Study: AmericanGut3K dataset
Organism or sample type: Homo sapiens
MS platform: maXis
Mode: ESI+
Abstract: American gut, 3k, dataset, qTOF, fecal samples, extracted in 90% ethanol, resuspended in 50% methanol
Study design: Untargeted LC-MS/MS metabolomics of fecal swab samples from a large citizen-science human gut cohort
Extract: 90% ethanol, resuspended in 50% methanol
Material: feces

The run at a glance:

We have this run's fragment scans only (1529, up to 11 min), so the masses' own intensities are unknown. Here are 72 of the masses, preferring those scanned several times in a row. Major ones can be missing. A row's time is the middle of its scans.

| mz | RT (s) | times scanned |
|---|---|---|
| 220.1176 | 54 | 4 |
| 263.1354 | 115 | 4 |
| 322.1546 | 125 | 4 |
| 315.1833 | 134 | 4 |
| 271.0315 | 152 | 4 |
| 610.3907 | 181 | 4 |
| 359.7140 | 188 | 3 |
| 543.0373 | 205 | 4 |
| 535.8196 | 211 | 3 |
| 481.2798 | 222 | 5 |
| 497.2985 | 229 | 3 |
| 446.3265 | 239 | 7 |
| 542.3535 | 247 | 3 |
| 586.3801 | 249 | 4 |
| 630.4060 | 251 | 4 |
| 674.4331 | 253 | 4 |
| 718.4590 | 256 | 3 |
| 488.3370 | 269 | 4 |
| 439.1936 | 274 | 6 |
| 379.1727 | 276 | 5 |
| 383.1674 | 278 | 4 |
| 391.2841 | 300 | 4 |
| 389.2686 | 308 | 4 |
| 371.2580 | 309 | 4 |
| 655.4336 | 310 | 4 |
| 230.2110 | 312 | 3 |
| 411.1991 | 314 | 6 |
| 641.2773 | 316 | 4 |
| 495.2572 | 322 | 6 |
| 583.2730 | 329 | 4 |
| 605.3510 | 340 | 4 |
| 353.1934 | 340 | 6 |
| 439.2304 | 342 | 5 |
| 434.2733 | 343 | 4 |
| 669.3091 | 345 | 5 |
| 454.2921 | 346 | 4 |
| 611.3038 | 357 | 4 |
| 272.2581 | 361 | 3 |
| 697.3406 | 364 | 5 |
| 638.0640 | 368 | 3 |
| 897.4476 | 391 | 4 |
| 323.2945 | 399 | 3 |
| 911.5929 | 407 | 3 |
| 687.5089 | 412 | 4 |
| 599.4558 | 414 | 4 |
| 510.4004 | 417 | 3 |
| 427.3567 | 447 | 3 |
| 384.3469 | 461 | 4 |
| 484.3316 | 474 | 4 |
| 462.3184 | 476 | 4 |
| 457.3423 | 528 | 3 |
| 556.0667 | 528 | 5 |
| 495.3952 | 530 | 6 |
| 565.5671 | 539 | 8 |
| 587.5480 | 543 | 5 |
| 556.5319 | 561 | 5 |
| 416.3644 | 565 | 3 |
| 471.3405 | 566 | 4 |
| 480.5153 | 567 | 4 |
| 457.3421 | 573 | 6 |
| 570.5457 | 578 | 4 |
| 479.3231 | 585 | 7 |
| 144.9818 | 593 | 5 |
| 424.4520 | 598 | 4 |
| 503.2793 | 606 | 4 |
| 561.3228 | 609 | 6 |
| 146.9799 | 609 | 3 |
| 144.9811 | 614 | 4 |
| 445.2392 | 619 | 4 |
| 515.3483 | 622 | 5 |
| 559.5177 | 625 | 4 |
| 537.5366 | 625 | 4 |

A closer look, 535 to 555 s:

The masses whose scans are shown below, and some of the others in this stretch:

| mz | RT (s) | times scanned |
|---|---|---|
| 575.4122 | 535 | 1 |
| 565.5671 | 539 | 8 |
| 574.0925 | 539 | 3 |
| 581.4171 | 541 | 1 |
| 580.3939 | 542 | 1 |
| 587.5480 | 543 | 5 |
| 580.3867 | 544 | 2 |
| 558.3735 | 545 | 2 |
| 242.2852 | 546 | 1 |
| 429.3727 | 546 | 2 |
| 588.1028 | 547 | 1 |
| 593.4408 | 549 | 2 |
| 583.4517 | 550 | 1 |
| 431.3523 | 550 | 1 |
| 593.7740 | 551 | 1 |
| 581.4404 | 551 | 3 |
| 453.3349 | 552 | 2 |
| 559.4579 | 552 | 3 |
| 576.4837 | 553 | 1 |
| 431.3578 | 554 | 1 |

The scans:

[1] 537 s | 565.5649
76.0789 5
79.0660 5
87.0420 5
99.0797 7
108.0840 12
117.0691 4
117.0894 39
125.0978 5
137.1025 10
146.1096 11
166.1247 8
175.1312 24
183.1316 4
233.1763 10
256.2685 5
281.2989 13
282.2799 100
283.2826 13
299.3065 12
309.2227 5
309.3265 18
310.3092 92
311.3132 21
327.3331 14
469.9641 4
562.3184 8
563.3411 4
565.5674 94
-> Likely N-[2-(hexadecanoylamino)ethyl]octadecanamide, CCCCCCCCCCCCCCCCCC(=O)NCCNC(=O)CCCCCCCCCCCCCCC or a close isomer (C36H72N2O2, [M+H]+). Likely class: Fatty Acyls.
Peaks: 99.0797: C6H11O+; 146.1096: C11H14+•; 282.2799: C18H36NO+; 299.3065: C18H39N2O+; 309.3265: C20H41N2+; 310.3092: C20H40NO+; 565.5674: C36H73N2O2+ precursor

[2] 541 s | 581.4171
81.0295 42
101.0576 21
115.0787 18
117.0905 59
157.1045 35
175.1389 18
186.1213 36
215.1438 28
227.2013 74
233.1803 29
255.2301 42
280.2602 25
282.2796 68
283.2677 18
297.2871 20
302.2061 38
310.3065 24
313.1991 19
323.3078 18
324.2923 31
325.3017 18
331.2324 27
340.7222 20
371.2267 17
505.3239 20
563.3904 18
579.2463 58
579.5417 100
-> Ion formula probably C35H58NaO5+. Another ion of the same compound would help confirm this. Much of the strong signal is not assigned to this ion.

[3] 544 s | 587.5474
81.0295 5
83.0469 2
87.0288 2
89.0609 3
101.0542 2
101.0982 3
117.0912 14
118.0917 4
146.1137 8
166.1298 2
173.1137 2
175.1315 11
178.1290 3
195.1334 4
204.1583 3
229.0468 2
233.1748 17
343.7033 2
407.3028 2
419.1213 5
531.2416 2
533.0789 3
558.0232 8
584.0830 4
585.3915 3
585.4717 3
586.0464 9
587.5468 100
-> Comes out with scan 1, and together they fit one molecule, C36H72N2O2, as [M+H]+ there and [M+Na]+ here. That would make the ion C36H72N2NaO2+.

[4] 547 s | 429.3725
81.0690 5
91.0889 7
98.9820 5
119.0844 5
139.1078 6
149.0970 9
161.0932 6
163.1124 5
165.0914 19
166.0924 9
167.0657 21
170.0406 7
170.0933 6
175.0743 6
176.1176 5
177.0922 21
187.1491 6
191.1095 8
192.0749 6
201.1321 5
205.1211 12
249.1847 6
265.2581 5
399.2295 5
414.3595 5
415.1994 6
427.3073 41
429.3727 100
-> Ion formula probably C29H49O2+.

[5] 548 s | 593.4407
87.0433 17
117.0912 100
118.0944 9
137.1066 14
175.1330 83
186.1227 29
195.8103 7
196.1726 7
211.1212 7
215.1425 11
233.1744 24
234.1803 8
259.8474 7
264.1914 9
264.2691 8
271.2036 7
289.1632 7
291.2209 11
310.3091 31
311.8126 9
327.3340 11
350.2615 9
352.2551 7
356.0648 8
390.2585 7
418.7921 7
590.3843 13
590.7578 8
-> By mass alone: 137.1066 C8H13N2+, 117.0912 C6H13O2+, 87.0433 C4H7O2+.

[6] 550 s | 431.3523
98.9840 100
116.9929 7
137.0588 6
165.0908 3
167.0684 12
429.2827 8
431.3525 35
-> Ion formula probably C28H47O3+. This scan alone may not settle the call. Much of the strong signal is not assigned to this ion.

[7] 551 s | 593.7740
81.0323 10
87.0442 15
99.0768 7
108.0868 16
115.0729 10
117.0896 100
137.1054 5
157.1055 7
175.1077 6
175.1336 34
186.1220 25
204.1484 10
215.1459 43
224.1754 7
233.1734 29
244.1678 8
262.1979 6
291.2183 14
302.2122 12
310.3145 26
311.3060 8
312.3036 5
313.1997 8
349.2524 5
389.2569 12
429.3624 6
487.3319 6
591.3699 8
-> By mass alone: 87.0442 C4H7O2+.

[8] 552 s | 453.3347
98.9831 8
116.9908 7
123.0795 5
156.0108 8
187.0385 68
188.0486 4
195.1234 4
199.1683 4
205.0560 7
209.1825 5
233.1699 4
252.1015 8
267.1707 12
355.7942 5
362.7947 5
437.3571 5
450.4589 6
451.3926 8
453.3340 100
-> The ion is C30H45O3+. This scan alone may not settle the call.
Peaks: 123.0795: C8H11O+; 187.0385: C11H7O3+; 199.1683: C12H23O2+; 453.3340: C30H45O3+ precursor

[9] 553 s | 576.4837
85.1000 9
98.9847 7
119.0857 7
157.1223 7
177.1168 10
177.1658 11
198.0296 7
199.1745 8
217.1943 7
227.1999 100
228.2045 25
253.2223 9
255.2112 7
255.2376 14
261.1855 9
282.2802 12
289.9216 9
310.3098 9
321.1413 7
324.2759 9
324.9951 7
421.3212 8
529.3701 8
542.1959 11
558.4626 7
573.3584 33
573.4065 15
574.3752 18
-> Ion formula probably C32H66NO7+.

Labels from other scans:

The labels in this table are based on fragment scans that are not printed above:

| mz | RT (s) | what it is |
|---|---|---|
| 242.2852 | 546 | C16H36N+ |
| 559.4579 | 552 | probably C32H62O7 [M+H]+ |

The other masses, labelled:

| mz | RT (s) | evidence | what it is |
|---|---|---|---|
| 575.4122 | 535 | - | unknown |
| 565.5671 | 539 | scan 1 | likely N-[2-(hexadecanoylamino)ethyl]octadecanamide or an isomer, C36H72N2O2 [M+H]+, usually a lab contaminant |
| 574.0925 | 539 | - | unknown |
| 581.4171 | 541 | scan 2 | tentatively C35H58NaO5+ (the spectrum may be mixed) |
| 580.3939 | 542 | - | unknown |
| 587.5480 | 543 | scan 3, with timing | probably [M+Na]+ of the molecule that gives 565.5671 (likely N-[2-(hexadecanoylamino)ethyl]octadecanamide or an isomer), usually a lab contaminant |
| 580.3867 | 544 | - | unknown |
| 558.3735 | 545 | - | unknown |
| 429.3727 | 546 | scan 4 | tentatively C29H49O2+ |
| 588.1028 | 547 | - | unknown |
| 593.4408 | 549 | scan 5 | unknown |
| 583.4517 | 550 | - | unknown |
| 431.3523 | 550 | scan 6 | tentatively C28H47O3+ (the spectrum may be mixed) |
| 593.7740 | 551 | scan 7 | unknown |
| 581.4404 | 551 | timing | probably [M+Na]+ of the molecule that gives 559.4579 (C32H62O7) |
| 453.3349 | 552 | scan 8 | probably C30H45O3+ |
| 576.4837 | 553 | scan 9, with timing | probably [M+NH4]+ of the molecule that gives 559.4579 (C32H62O7) |
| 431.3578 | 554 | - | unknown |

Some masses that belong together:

- At 539 s, 2 masses probably come from one molecule, likely N-[2-(hexadecanoylamino)ethyl]octadecanamide or an isomer (C36H72N2O2), usually a lab contaminant: 565.5671 [M+H]+ and 587.5480 [M+Na]+.
- At 552 s, 3 masses probably come from one molecule, C32H62O7: 559.4579 [M+H]+, 581.4404 [M+Na]+ and 576.4837 [M+NH4]+.